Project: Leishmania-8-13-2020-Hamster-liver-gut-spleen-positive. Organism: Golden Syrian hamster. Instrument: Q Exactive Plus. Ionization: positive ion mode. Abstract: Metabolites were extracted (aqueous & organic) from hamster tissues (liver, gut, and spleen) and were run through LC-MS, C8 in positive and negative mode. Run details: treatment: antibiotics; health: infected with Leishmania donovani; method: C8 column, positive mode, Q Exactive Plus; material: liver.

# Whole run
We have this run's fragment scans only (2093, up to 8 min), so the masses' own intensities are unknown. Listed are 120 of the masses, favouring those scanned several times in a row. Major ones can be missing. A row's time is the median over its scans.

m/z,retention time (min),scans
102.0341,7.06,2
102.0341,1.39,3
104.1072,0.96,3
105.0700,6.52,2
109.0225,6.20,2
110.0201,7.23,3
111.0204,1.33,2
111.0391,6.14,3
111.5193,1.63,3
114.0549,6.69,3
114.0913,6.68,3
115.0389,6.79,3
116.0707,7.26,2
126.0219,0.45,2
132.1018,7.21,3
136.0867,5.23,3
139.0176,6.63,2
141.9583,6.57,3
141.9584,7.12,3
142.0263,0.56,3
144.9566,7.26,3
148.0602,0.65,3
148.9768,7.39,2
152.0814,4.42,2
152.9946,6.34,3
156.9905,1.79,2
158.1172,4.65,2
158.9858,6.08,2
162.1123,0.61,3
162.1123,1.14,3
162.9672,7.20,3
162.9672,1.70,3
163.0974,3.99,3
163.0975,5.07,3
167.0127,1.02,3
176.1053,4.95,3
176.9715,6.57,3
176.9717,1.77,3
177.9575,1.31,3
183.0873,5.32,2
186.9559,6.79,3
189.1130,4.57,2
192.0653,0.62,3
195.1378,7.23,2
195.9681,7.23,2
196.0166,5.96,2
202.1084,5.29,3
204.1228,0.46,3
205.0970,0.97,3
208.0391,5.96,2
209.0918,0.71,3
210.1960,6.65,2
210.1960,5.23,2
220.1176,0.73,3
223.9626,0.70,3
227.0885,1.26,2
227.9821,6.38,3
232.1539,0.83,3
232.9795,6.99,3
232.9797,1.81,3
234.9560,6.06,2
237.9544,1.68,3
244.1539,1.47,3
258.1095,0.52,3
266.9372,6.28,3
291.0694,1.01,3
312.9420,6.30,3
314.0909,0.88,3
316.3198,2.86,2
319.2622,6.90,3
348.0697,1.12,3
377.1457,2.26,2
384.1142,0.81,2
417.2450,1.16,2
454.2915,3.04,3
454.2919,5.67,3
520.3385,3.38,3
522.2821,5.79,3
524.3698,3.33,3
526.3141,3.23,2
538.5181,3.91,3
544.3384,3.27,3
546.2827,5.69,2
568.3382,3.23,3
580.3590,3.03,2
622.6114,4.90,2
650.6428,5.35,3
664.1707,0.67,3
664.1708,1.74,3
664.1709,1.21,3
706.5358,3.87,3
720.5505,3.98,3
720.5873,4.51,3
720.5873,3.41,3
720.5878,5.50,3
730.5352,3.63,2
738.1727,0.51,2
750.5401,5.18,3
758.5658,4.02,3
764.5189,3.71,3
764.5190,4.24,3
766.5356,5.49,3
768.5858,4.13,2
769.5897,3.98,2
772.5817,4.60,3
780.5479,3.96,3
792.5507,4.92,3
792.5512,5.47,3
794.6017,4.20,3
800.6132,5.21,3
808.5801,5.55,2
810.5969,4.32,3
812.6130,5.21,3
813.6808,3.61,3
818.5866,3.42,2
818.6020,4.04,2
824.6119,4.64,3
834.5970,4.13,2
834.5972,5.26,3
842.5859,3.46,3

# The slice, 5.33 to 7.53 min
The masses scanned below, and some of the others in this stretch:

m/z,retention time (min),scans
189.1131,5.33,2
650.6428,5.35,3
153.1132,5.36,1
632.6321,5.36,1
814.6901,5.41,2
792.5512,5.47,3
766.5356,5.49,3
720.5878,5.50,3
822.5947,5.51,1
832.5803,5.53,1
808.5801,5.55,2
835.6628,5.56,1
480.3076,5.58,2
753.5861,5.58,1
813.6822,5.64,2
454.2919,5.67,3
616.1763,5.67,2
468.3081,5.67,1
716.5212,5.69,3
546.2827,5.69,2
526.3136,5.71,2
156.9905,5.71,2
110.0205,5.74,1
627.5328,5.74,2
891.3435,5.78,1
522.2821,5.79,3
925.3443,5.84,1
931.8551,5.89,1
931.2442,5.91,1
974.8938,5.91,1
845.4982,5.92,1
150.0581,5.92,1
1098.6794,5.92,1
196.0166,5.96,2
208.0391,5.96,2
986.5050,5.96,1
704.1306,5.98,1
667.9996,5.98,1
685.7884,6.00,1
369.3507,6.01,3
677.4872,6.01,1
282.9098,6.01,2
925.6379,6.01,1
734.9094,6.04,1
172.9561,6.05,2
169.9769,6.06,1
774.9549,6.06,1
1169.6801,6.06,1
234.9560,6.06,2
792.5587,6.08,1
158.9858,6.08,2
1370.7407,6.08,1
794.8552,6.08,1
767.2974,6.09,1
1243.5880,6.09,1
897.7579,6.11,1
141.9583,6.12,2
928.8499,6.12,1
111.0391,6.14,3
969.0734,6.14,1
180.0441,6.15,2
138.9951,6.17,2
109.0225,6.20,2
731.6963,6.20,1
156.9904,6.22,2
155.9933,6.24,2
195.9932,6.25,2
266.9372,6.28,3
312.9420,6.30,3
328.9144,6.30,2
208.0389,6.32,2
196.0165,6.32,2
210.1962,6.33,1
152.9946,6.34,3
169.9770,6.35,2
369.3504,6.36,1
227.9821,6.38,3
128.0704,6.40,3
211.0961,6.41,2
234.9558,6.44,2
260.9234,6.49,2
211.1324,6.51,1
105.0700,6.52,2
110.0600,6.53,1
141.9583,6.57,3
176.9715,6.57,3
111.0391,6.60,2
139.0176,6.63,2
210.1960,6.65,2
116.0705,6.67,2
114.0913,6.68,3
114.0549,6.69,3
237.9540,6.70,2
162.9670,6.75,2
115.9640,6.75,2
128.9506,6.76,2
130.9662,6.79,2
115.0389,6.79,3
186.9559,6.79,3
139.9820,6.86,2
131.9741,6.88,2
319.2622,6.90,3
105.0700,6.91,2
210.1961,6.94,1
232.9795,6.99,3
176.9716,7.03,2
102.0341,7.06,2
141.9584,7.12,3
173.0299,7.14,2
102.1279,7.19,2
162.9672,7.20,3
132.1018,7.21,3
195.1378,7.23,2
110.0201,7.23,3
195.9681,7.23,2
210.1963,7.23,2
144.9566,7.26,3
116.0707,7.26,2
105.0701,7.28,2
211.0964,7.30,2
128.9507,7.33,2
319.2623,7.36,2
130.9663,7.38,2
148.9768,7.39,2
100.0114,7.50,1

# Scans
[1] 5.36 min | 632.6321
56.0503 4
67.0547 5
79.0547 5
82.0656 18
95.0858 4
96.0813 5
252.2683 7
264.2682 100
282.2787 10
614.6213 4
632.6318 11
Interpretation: ceramide; Cer 18:1;O2/24:0; C42H83NO3; [M+H-H2O]+. Double-bond positions are not determined.
Peak assignments: 632.6318 = C42H82NO2+ precursor; 282.2787 = C18H36NO+; 264.2682 = C18H34N+; 252.2683 = C17H34N+; 96.0813 = C6H10N+; 95.0858 = C7H11+; 82.0656 = C5H8N+; 79.0547 = C6H7+; 67.0547 = C5H7+; 56.0503 = C3H6N+

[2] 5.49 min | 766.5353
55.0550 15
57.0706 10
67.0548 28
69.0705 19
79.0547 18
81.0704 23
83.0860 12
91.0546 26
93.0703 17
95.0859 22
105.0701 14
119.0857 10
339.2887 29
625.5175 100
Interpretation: PE 38:5, C43H76NO8P, [M+H]+; phosphatidylethanolamine by its class-specific fragments. Only the total of carbons and double bonds is known.
Peak assignments: 339.2887 = C21H39O3+; 119.0857 = C9H11+; 105.0701 = C8H9+; 95.0859 = C7H11+; 93.0703 = C7H9+; 91.0546 = C7H7+; 83.0860 = C6H11+; 81.0704 = C6H9+; 79.0547 = C6H7+; 69.0705 = C5H9+; 67.0548 = C5H7+; 57.0706 = C4H9+; 55.0550 = C4H7+

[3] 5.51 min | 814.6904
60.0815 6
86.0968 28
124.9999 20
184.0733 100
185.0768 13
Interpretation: Lipid SM 42:2;O2 (C47H93N2O6P, [M+H]+); chains and positions are not fixed. The selected precursor is its M+1 isotope peak. Confidence 0.92.

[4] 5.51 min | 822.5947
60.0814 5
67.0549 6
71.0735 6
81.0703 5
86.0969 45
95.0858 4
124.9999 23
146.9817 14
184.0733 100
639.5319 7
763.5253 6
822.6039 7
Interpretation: Composition C45H86NNaO8P+; not identified further. Confidence 0.96. Likely class: Glycerophospholipids. This ion alone may not settle the call.
Peak assignments: 822.6039 = C45H86NNaO8P+ precursor; 763.5253 = C42H77NaO8P+ (loss of C3H9N); 146.9817 = C2H5NaO4P+; 95.0858 = C7H11+; 86.0969 = C5H12N+; 81.0703 = C6H9+; 67.0549 = C5H7+; 60.0814 = C3H10N+

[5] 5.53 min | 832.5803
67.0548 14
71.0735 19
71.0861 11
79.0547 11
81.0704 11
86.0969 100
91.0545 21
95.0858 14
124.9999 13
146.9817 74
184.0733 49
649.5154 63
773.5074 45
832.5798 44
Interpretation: Ion formula probably C46H84NNaO8P+. Confidence 0.57. Likely class: Glycerophospholipids.
Peak assignments: 832.5798 = C46H84NNaO8P+ precursor; 773.5074 = C43H75NaO8P+ (loss of C3H9N); 146.9817 = C2H5NaO4P+; 95.0858 = C7H11+; 91.0545 = C7H7+; 86.0969 = C5H12N+; 81.0704 = C6H9+; 79.0547 = C6H7+; 71.0861 = C5H11+; 67.0548 = C5H7+

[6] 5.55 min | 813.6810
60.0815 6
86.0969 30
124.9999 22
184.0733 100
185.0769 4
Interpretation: Lipid: SM 42:2;O2 (C47H93N2O6P, [M+H]+). Only the total of carbons and double bonds is known.
Peak assignments: 184.0733 = C5H15NO4P+; 124.9999 = C2H6O4P+; 86.0969 = C5H12N+; 60.0815 = C3H10N+

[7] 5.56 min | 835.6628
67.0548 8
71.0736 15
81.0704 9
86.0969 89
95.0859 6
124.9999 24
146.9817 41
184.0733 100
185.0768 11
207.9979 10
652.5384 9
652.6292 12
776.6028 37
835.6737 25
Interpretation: Comes out with scan 6, and together they fit one molecule, C47H93N2O6P, as [M+H]+ there and [M+Na]+ here. That would make the ion C47H93N2NaO6P+.
Peak assignments: 835.6737 = C47H93N2NaO6P+ precursor; 207.9979 = C3H8NNaO6P+; 146.9817 = C2H5NaO4P+; 95.0859 = C7H11+; 86.0969 = C5H12N+; 81.0704 = C6H9+; 67.0548 = C5H7+

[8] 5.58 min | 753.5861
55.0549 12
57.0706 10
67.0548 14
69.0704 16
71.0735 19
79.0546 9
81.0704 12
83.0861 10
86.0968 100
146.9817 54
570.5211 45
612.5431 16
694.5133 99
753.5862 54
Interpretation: Composition C41H83N2NaO6P+; not identified further. Confidence 0.99. Likely class: Sphingolipids.
Peak assignments: 753.5862 = C41H83N2NaO6P+ precursor; 694.5133 = C38H74NNaO6P+ (loss of C3H9N); 570.5211 = C36H69NNaO2+; 146.9817 = C2H5NaO4P+; 86.0968 = C5H12N+; 83.0861 = C6H11+; 81.0704 = C6H9+; 79.0546 = C6H7+; 69.0704 = C5H9+; 67.0548 = C5H7+; 57.0706 = C4H9+; 55.0549 = C4H7+

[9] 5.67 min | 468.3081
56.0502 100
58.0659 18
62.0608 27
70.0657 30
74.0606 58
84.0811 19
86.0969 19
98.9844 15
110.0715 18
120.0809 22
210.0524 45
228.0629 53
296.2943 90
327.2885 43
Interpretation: Level 4: C22H47NO7P+.
Peak assignments: 327.2885 = C20H39O3+; 296.2943 = C19H38NO+; 228.0629 = C6H15NO6P+; 210.0524 = C6H13NO5P+; 120.0809 = C8H10N+; 98.9844 = H4O4P+; 86.0969 = C5H12N+; 84.0811 = C5H10N+; 74.0606 = C3H8NO+; 70.0657 = C4H8N+; 62.0608 = C2H8NO+; 58.0659 = C3H8N+; 56.0502 = C3H6N+

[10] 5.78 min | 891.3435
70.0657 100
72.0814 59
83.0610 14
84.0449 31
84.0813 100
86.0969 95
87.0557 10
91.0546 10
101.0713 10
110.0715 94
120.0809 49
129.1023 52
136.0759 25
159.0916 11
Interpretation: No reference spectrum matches. No confident formula. Fragments with one fitting formula: 159.0916 C10H11N2+, 120.0809 C8H10N+, 110.0715 C5H8N3+, 101.0713 C4H9N2O+, 91.0546 C7H7+, 87.0557 C3H7N2O+, 86.0969 C5H12N+, 84.0813 C5H10N+, 84.0449 C4H6NO+, 83.0610 C4H7N2+, 72.0814 C4H10N+, 70.0657 C4H8N+.

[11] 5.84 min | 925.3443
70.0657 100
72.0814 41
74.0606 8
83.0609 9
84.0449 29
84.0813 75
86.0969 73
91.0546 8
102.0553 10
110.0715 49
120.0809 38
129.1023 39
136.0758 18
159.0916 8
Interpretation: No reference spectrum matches. No confident formula. Fragments with one fitting formula: 159.0916 C10H11N2+, 120.0809 C8H10N+, 110.0715 C5H8N3+, 102.0553 C4H8NO2+, 91.0546 C7H7+, 86.0969 C5H12N+, 84.0813 C5H10N+, 84.0449 C4H6NO+, 83.0609 C4H7N2+, 74.0606 C3H8NO+, 72.0814 C4H10N+, 70.0657 C4H8N+.

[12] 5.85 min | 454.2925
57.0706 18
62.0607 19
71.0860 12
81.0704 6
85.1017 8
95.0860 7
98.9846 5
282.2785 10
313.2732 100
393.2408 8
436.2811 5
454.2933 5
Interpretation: lysophosphatidylethanolamine; LPE 16:0; C21H44NO7P; [M+H]+. The spectrum gives chain length, not branching or attachment site.
Peak assignments: 454.2933 = C21H45NO7P+ precursor; 436.2811 = C21H43NO6P+ (loss of H2O); 393.2408 = C19H38O6P+ (loss of C2H7NO); 313.2732 = C19H37O3+; 282.2785 = C18H36NO+; 98.9846 = H4O4P+; 95.0860 = C7H11+; 85.1017 = C6H13+; 81.0704 = C6H9+; 71.0860 = C5H11+; 62.0607 = C2H8NO+; 57.0706 = C4H9+

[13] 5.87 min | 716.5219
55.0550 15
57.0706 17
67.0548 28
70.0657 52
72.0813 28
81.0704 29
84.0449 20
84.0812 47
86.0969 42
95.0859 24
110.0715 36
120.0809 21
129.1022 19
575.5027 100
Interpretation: [M+H]+ of PE 34:2, C39H74NO8P (rule-based lipid annotation).
Peak assignments: 575.5027 = C37H67O4+; 120.0809 = C8H10N+; 95.0859 = C7H11+; 84.0812 = C5H10N+; 84.0449 = C4H6NO+; 81.0704 = C6H9+; 72.0813 = C4H10N+; 70.0657 = C4H8N+; 67.0548 = C5H7+; 57.0706 = C4H9+; 55.0550 = C4H7+

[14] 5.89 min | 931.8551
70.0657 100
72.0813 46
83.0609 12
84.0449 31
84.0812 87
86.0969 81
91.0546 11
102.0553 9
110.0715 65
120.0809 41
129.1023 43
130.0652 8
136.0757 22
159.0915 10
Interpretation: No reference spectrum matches. No confident formula. Fragments with one fitting formula: 159.0915 C10H11N2+, 130.0652 C9H8N+, 120.0809 C8H10N+, 110.0715 C5H8N3+, 102.0553 C4H8NO2+, 91.0546 C7H7+, 86.0969 C5H12N+, 84.0812 C5H10N+, 84.0449 C4H6NO+, 83.0609 C4H7N2+, 72.0813 C4H10N+, 70.0657 C4H8N+.

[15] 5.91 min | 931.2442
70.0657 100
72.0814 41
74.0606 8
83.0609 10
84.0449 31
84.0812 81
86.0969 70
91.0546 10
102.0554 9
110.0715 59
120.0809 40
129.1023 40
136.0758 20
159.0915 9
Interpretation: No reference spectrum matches. No confident formula. Fragments with one fitting formula: 159.0915 C10H11N2+, 120.0809 C8H10N+, 110.0715 C5H8N3+, 102.0554 C4H8NO2+, 91.0546 C7H7+, 86.0969 C5H12N+, 84.0812 C5H10N+, 84.0449 C4H6NO+, 83.0609 C4H7N2+, 74.0606 C3H8NO+, 72.0814 C4H10N+, 70.0657 C4H8N+.

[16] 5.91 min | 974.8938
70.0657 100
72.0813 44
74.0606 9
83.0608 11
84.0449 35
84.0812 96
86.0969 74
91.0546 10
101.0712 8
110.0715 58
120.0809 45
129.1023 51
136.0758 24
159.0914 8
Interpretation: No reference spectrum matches. No confident formula. Fragments with one fitting formula: 159.0914 C10H11N2+, 120.0809 C8H10N+, 110.0715 C5H8N3+, 101.0712 C4H9N2O+, 91.0546 C7H7+, 86.0969 C5H12N+, 84.0812 C5H10N+, 84.0449 C4H6NO+, 83.0608 C4H7N2+, 74.0606 C3H8NO+, 72.0813 C4H10N+, 70.0657 C4H8N+.

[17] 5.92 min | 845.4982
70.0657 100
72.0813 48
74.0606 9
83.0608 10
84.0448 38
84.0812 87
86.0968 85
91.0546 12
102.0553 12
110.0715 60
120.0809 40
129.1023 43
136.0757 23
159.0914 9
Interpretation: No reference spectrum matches. No confident formula. Fragments with one fitting formula: 159.0914 C10H11N2+, 120.0809 C8H10N+, 110.0715 C5H8N3+, 102.0553 C4H8NO2+, 91.0546 C7H7+, 86.0968 C5H12N+, 84.0812 C5H10N+, 84.0448 C4H6NO+, 83.0608 C4H7N2+, 74.0606 C3H8NO+, 72.0813 C4H10N+, 70.0657 C4H8N+.

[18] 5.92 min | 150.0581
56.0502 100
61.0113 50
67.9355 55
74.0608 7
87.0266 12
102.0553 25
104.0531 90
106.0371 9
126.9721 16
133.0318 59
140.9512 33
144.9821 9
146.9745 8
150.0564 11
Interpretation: Best structure, with high confidence: Methionine, CSCCC(N)C(=O)O (C5H11NO2S, [M+H]+). Confidence 1.00. Likely class: Carboxylic acids and derivatives.
Possible structures for C5H11NO2S [M+H]+ (probability): Methionine, CSCCC(N)C(=O)O, p=1.00; something else, p=0.00
Peak assignments: 133.0318 = C5H9O2S+ (loss of NH3); 104.0531 = C4H10NS+ (loss of CH2O2); 102.0553 = C4H8NO2+ (loss of CH4S); 87.0266 = C4H7S+ (loss of CH5NO2); 74.0608 = C3H8NO+ (loss of C2H4OS); 61.0113 = C2H5S+ (loss of C3H7NO2); 56.0502 = C3H6N+ (loss of C2H6O2S)

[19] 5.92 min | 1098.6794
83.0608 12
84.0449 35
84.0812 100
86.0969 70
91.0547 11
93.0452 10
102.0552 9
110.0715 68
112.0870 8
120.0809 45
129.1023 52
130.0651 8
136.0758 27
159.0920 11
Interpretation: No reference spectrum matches. No confident formula. Fragments with one fitting formula: 159.0920 C10H11N2+, 130.0651 C9H8N+, 120.0809 C8H10N+, 112.0870 C5H10N3+, 110.0715 C5H8N3+, 102.0552 C4H8NO2+, 93.0452 C5H5N2+, 91.0547 C7H7+, 86.0969 C5H12N+, 84.0812 C5H10N+, 84.0449 C4H6NO+, 83.0608 C4H7N2+.

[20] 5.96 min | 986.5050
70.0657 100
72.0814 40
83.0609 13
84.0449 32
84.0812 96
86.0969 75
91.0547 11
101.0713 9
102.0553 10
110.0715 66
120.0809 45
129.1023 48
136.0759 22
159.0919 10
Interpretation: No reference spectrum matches. No confident formula. Fragments with one fitting formula: 159.0919 C10H11N2+, 120.0809 C8H10N+, 110.0715 C5H8N3+, 102.0553 C4H8NO2+, 101.0713 C4H9N2O+, 91.0547 C7H7+, 86.0969 C5H12N+, 84.0812 C5H10N+, 84.0449 C4H6NO+, 83.0609 C4H7N2+, 72.0814 C4H10N+, 70.0657 C4H8N+.

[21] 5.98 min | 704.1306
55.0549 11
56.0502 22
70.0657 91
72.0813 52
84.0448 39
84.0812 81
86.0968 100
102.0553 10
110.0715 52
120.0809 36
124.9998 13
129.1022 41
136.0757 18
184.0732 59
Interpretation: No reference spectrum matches. No confident formula. Fragments with one fitting formula: 120.0809 C8H10N+, 110.0715 C5H8N3+, 102.0553 C4H8NO2+, 86.0968 C5H12N+, 84.0812 C5H10N+, 84.0448 C4H6NO+, 72.0813 C4H10N+, 70.0657 C4H8N+, 56.0502 C3H6N+, 55.0549 C4H7+.

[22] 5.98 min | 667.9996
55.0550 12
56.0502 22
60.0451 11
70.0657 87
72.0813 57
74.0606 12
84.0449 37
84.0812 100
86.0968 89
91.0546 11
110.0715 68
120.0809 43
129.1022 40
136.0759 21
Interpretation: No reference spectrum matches. No confident formula. Fragments with one fitting formula: 120.0809 C8H10N+, 110.0715 C5H8N3+, 91.0546 C7H7+, 86.0968 C5H12N+, 84.0812 C5H10N+, 84.0449 C4H6NO+, 74.0606 C3H8NO+, 72.0813 C4H10N+, 70.0657 C4H8N+, 60.0451 C2H6NO+, 56.0502 C3H6N+, 55.0550 C4H7+.

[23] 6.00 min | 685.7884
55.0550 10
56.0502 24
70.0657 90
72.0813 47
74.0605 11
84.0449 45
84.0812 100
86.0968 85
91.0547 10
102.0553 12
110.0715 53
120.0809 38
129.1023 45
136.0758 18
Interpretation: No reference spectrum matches. No confident formula. Fragments with one fitting formula: 120.0809 C8H10N+, 110.0715 C5H8N3+, 102.0553 C4H8NO2+, 91.0547 C7H7+, 86.0968 C5H12N+, 84.0812 C5H10N+, 84.0449 C4H6NO+, 74.0605 C3H8NO+, 72.0813 C4H10N+, 70.0657 C4H8N+, 56.0502 C3H6N+, 55.0550 C4H7+.

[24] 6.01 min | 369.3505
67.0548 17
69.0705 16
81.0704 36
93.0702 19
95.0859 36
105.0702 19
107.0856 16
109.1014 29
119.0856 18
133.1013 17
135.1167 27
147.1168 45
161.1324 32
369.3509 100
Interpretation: Composition C27H45+; not identified further. Confidence 1.00.
Peak assignments: 369.3509 = C27H45+ precursor; 161.1324 = C12H17+; 147.1168 = C11H15+; 135.1167 = C10H15+; 133.1013 = C10H13+; 119.0856 = C9H11+; 109.1014 = C8H13+; 107.0856 = C8H11+; 105.0702 = C8H9+; 95.0859 = C7H11+; 93.0702 = C7H9+; 81.0704 = C6H9+; 69.0705 = C5H9+; 67.0548 = C5H7+

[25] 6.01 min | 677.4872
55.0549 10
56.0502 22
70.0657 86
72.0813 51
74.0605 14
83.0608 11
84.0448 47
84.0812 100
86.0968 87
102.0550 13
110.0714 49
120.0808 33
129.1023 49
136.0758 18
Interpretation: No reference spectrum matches. Ranked ion formulas (unconfirmed): C42H65N2O5+ 0.17. Fragments with one fitting formula: 120.0808 C8H10N+, 110.0714 C5H8N3+, 102.0550 C4H8NO2+, 86.0968 C5H12N+, 84.0812 C5H10N+, 84.0448 C4H6NO+, 83.0608 C4H7N2+, 74.0605 C3H8NO+, 72.0813 C4H10N+, 70.0657 C4H8N+, 56.0502 C3H6N+, 55.0549 C4H7+.

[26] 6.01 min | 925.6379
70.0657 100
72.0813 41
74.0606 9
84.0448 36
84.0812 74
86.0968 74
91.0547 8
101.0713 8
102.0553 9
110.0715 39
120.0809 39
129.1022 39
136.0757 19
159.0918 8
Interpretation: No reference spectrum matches. No confident formula. Fragments with one fitting formula: 159.0918 C10H11N2+, 120.0809 C8H10N+, 110.0715 C5H8N3+, 102.0553 C4H8NO2+, 101.0713 C4H9N2O+, 91.0547 C7H7+, 86.0968 C5H12N+, 84.0812 C5H10N+, 84.0448 C4H6NO+, 74.0606 C3H8NO+, 72.0813 C4H10N+, 70.0657 C4H8N+.

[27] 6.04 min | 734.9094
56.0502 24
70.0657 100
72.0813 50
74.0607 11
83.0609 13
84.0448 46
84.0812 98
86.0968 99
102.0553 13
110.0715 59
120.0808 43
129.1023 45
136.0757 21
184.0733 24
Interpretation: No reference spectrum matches. No confident formula. Fragments with one fitting formula: 120.0808 C8H10N+, 110.0715 C5H8N3+, 102.0553 C4H8NO2+, 86.0968 C5H12N+, 84.0812 C5H10N+, 84.0448 C4H6NO+, 83.0609 C4H7N2+, 74.0607 C3H8NO+, 72.0813 C4H10N+, 70.0657 C4H8N+, 56.0502 C3H6N+.

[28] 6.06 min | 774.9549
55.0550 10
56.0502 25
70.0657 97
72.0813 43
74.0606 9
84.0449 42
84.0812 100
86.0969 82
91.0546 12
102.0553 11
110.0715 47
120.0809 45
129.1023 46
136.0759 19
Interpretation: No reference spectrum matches. No confident formula. Fragments with one fitting formula: 120.0809 C8H10N+, 110.0715 C5H8N3+, 102.0553 C4H8NO2+, 91.0546 C7H7+, 86.0969 C5H12N+, 84.0812 C5H10N+, 84.0449 C4H6NO+, 74.0606 C3H8NO+, 72.0813 C4H10N+, 70.0657 C4H8N+, 56.0502 C3H6N+, 55.0550 C4H7+.

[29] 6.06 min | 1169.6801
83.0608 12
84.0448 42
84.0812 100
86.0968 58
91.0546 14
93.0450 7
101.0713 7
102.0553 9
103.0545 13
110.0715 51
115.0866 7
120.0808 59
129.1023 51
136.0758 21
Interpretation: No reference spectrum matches. No confident formula. Fragments with one fitting formula: 120.0808 C8H10N+, 115.0866 C5H11N2O+, 110.0715 C5H8N3+, 103.0545 C8H7+, 102.0553 C4H8NO2+, 101.0713 C4H9N2O+, 93.0450 C5H5N2+, 91.0546 C7H7+, 86.0968 C5H12N+, 84.0812 C5H10N+, 84.0448 C4H6NO+, 83.0608 C4H7N2+.

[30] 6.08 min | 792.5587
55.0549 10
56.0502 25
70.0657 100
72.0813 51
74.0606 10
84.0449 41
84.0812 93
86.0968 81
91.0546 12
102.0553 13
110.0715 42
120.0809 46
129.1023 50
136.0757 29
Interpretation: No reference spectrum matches. No confident formula. Fragments with one fitting formula: 120.0809 C8H10N+, 110.0715 C5H8N3+, 102.0553 C4H8NO2+, 91.0546 C7H7+, 86.0968 C5H12N+, 84.0812 C5H10N+, 84.0449 C4H6NO+, 74.0606 C3H8NO+, 72.0813 C4H10N+, 70.0657 C4H8N+, 56.0502 C3H6N+, 55.0549 C4H7+.

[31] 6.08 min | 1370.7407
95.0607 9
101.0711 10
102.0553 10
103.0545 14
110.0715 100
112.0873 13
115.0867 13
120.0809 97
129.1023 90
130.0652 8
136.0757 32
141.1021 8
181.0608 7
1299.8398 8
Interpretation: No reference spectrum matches. No confident formula. Fragments with one fitting formula: 130.0652 C9H8N+, 120.0809 C8H10N+, 115.0867 C5H11N2O+, 110.0715 C5H8N3+, 103.0545 C8H7+, 102.0553 C4H8NO2+, 101.0711 C4H9N2O+, 95.0607 C5H7N2+.

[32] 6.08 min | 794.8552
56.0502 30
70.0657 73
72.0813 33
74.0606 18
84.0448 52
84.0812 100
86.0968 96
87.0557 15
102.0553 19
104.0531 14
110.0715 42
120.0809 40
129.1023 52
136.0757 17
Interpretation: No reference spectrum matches. No confident formula. Fragments with one fitting formula: 120.0809 C8H10N+, 110.0715 C5H8N3+, 102.0553 C4H8NO2+, 87.0557 C3H7N2O+, 86.0968 C5H12N+, 84.0812 C5H10N+, 84.0448 C4H6NO+, 74.0606 C3H8NO+, 72.0813 C4H10N+, 70.0657 C4H8N+, 56.0502 C3H6N+.

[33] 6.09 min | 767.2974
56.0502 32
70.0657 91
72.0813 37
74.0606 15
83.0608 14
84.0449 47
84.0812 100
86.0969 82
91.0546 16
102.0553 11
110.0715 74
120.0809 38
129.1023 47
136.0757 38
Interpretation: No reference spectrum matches. No confident formula. Fragments with one fitting formula: 120.0809 C8H10N+, 110.0715 C5H8N3+, 102.0553 C4H8NO2+, 91.0546 C7H7+, 86.0969 C5H12N+, 84.0812 C5H10N+, 84.0449 C4H6NO+, 83.0608 C4H7N2+, 74.0606 C3H8NO+, 72.0813 C4H10N+, 70.0657 C4H8N+, 56.0502 C3H6N+.

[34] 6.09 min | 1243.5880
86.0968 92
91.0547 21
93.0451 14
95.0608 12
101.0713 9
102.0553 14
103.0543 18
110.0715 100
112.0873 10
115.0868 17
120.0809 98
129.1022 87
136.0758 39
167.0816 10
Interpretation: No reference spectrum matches. No confident formula. Fragments with one fitting formula: 120.0809 C8H10N+, 115.0868 C5H11N2O+, 110.0715 C5H8N3+, 103.0543 C8H7+, 102.0553 C4H8NO2+, 101.0713 C4H9N2O+, 95.0608 C5H7N2+, 93.0451 C5H5N2+, 91.0547 C7H7+, 86.0968 C5H12N+.

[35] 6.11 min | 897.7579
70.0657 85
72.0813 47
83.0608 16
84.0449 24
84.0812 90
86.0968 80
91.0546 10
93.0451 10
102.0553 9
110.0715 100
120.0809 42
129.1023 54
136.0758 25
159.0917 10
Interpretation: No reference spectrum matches. No confident formula. Fragments with one fitting formula: 159.0917 C10H11N2+, 120.0809 C8H10N+, 110.0715 C5H8N3+, 102.0553 C4H8NO2+, 93.0451 C5H5N2+, 91.0546 C7H7+, 86.0968 C5H12N+, 84.0812 C5H10N+, 84.0449 C4H6NO+, 83.0608 C4H7N2+, 72.0813 C4H10N+, 70.0657 C4H8N+.

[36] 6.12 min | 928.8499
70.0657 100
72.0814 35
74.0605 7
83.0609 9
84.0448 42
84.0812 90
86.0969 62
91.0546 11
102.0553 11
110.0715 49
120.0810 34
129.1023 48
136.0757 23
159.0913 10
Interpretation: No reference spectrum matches. No confident formula. Fragments with one fitting formula: 159.0913 C10H11N2+, 120.0810 C8H10N+, 110.0715 C5H8N3+, 102.0553 C4H8NO2+, 91.0546 C7H7+, 86.0969 C5H12N+, 84.0812 C5H10N+, 84.0448 C4H6NO+, 83.0609 C4H7N2+, 74.0605 C3H8NO+, 72.0814 C4H10N+, 70.0657 C4H8N+.

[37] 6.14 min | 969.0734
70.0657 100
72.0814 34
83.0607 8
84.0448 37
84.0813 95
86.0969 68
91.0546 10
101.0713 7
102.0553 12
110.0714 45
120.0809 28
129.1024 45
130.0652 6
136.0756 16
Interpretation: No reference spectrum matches. No confident formula. Fragments with one fitting formula: 130.0652 C9H8N+, 120.0809 C8H10N+, 110.0714 C5H8N3+, 102.0553 C4H8NO2+, 101.0713 C4H9N2O+, 91.0546 C7H7+, 86.0969 C5H12N+, 84.0813 C5H10N+, 84.0448 C4H6NO+, 83.0607 C4H7N2+, 72.0814 C4H10N+, 70.0657 C4H8N+.

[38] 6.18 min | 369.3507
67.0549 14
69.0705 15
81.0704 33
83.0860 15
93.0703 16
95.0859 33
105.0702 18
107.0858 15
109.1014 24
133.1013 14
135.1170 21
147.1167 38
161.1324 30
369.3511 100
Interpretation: Level 4: C27H45+.
Peak assignments: 369.3511 = C27H45+ precursor; 161.1324 = C12H17+; 147.1167 = C11H15+; 135.1170 = C10H15+; 133.1013 = C10H13+; 109.1014 = C8H13+; 107.0858 = C8H11+; 105.0702 = C8H9+; 95.0859 = C7H11+; 93.0703 = C7H9+; 83.0860 = C6H11+; 81.0704 = C6H9+; 69.0705 = C5H9+; 67.0549 = C5H7+

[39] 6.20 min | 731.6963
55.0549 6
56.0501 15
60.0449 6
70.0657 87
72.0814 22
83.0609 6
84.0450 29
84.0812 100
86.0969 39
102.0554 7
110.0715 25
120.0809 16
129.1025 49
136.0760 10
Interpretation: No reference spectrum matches. No confident formula. Fragments with one fitting formula: 120.0809 C8H10N+, 110.0715 C5H8N3+, 102.0554 C4H8NO2+, 86.0969 C5H12N+, 84.0812 C5H10N+, 84.0450 C4H6NO+, 83.0609 C4H7N2+, 72.0814 C4H10N+, 70.0657 C4H8N+, 60.0449 C2H6NO+, 56.0501 C3H6N+, 55.0549 C4H7+.

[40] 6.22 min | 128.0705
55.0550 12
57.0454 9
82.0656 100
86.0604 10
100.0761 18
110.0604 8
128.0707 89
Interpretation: Composition C6H10NO2+; not identified further. Confidence 1.00.
Peak assignments: 128.0707 = C6H10NO2+ precursor; 110.0604 = C6H8NO+ (loss of H2O); 100.0761 = C5H10NO+ (loss of CO); 86.0604 = C4H8NO+ (loss of C2H2O); 82.0656 = C5H8N+ (loss of CH2O2); 55.0550 = C4H7+ (loss of C2H3NO2)

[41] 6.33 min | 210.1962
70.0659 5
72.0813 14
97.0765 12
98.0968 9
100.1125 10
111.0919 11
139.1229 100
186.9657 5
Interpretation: Composition C12H24N3+; not identified further. Confidence 0.98.
Peak assignments: 139.1229 = C8H15N2+ (loss of C4H9N); 111.0919 = C6H11N2+ (loss of C6H13N); 100.1125 = C6H14N+; 98.0968 = C6H12N+; 97.0765 = C5H9N2+; 72.0813 = C4H10N+; 70.0659 = C4H8N+

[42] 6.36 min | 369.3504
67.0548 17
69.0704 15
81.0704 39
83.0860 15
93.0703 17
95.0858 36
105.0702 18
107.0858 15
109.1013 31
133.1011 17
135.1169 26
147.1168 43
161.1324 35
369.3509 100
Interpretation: Composition C27H45+; not identified further. Confidence 1.00.
Peak assignments: 369.3509 = C27H45+ precursor; 161.1324 = C12H17+; 147.1168 = C11H15+; 135.1169 = C10H15+; 133.1011 = C10H13+; 109.1013 = C8H13+; 107.0858 = C8H11+; 105.0702 = C8H9+; 95.0858 = C7H11+; 93.0703 = C7H9+; 83.0860 = C6H11+; 81.0704 = C6H9+; 69.0704 = C5H9+; 67.0548 = C5H7+

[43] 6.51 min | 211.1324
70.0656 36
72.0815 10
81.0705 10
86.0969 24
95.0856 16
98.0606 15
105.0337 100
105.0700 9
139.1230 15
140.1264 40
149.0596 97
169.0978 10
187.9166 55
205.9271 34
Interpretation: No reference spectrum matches. No confident formula. Fragments with one fitting formula: 169.0978 C8H13N2O2+, 139.1230 C8H15N2+, 105.0700 C8H9+, 95.0856 C7H11+, 86.0969 C5H12N+, 81.0705 C6H9+, 72.0815 C4H10N+.

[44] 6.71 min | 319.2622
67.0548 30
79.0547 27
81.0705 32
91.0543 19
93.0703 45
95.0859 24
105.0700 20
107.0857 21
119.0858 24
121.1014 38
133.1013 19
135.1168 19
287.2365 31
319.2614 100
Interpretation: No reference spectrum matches. No confident formula. Neutral losses: CH4O to 287.2365. Fragments with one fitting formula: 135.1168 C10H15+, 133.1013 C10H13+, 121.1014 C9H13+, 119.0858 C9H11+, 107.0857 C8H11+, 105.0700 C8H9+, 95.0859 C7H11+, 93.0703 C7H9+, 91.0543 C7H7+, 81.0705 C6H9+, 79.0547 C6H7+, 67.0548 C5H7+.

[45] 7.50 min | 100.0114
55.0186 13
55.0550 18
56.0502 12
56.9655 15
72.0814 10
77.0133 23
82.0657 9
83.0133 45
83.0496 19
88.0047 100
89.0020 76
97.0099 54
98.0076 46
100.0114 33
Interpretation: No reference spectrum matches. No confident formula.

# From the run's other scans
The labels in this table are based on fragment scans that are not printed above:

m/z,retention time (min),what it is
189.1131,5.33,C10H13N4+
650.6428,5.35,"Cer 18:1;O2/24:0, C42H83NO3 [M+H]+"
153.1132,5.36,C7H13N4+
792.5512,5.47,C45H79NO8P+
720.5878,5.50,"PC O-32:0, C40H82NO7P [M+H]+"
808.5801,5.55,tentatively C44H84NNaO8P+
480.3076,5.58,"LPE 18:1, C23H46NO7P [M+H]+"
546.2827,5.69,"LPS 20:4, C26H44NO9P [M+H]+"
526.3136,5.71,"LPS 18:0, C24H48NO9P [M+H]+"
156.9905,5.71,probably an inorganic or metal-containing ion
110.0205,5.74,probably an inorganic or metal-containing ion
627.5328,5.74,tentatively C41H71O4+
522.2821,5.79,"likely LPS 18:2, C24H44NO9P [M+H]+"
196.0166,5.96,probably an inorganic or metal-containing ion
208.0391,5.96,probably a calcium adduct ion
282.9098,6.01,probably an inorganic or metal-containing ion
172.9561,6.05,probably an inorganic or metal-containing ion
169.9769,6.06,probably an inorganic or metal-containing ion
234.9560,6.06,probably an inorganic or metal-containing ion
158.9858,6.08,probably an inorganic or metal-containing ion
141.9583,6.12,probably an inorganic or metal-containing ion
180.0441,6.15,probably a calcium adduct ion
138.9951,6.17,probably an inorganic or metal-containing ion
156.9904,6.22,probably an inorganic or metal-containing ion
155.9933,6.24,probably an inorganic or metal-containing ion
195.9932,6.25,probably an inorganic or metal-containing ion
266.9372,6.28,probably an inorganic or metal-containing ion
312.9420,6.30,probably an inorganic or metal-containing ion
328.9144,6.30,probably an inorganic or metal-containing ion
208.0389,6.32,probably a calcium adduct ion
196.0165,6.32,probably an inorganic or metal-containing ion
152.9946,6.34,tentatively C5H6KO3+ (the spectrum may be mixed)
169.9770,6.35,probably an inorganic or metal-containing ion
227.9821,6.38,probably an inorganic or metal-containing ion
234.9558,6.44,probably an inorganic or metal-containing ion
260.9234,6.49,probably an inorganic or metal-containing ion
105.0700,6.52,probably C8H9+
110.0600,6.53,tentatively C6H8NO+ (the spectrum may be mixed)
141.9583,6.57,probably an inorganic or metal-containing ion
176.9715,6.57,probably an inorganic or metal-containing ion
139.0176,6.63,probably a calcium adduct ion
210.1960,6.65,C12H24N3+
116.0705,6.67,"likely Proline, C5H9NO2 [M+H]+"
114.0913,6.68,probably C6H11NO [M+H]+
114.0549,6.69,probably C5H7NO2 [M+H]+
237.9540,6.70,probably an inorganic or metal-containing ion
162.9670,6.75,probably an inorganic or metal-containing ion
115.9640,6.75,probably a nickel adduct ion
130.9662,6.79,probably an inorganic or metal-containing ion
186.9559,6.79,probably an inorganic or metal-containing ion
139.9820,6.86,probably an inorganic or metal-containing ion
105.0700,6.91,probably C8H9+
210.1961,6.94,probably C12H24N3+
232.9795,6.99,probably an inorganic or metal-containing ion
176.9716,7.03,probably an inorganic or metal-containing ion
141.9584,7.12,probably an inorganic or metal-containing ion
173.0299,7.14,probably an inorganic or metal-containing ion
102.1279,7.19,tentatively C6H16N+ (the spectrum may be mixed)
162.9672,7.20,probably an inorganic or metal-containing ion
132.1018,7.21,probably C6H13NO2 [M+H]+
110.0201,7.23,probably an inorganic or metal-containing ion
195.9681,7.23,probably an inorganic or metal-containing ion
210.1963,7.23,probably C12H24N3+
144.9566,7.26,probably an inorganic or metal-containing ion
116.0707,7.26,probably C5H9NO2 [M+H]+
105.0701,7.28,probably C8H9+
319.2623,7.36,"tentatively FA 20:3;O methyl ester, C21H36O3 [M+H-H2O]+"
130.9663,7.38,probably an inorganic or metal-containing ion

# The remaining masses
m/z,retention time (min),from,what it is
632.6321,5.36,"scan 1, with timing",probably [M+H-H2O]+ of the molecule that gives 650.6428 (Cer 18:1;O2/24:0)
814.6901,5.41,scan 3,perhaps an isotope peak of C47H94N2O6P+
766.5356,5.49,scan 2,"PE 38:5, C43H76NO8P [M+H]+"
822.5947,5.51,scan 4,probably C45H86NNaO8P+
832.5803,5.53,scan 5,tentatively C46H84NNaO8P+
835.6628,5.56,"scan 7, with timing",probably [M+Na]+ of the molecule that gives 813.6822 (SM 42:2;O2)
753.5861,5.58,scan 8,C41H83N2NaO6P+
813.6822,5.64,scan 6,"SM 42:2;O2, C47H93N2O6P [M+H]+"
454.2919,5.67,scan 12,"LPE 16:0, C21H44NO7P [M+H]+"
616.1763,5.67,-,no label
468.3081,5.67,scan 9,C22H47NO7P+
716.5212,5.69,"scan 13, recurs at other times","PE 34:2, C39H74NO8P [M+H]+ (perhaps background, or a peak's tail)"
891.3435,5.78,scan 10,no label
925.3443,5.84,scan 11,no label
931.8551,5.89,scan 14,no label
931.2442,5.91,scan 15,no label
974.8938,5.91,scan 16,no label
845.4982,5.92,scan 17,no label
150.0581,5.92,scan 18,"Methionine, C5H11NO2S [M+H]+"
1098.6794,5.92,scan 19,no label
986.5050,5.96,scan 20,no label
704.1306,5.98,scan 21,no label
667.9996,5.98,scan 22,no label
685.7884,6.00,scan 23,no label
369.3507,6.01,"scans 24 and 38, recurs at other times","C27H45+ (perhaps background, or a peak's tail)"
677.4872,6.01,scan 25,no label
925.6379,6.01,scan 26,no label
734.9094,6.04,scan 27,no label
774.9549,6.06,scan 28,no label
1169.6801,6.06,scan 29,no label
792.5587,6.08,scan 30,no label
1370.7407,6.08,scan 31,no label
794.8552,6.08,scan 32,no label
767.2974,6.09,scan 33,no label
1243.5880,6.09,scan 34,no label
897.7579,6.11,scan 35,no label
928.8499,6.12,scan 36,no label
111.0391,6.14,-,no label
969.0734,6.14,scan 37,no label
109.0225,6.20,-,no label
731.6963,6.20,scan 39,no label
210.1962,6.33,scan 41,C12H24N3+
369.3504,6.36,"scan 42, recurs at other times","C27H45+ (perhaps background, or a peak's tail)"
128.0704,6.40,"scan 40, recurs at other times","C6H10NO2+ (perhaps background, or a peak's tail)"
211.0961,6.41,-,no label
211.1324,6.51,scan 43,no label
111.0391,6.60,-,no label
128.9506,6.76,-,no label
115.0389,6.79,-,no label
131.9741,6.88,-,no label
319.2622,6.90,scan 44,no label
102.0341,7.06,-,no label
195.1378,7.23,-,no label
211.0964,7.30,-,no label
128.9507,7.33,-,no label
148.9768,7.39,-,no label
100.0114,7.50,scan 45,no label

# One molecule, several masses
- At 5.35 min, 2 masses probably come from one molecule, Cer 18:1;O2/24:0 (C42H83NO3): 650.6428 [M+H]+ and 632.6321 [M+H-H2O]+.
- At 5.64 min, 2 masses probably come from one molecule, SM 42:2;O2 (C47H93N2O6P): 813.6822 [M+H]+ and 835.6628 [M+Na]+.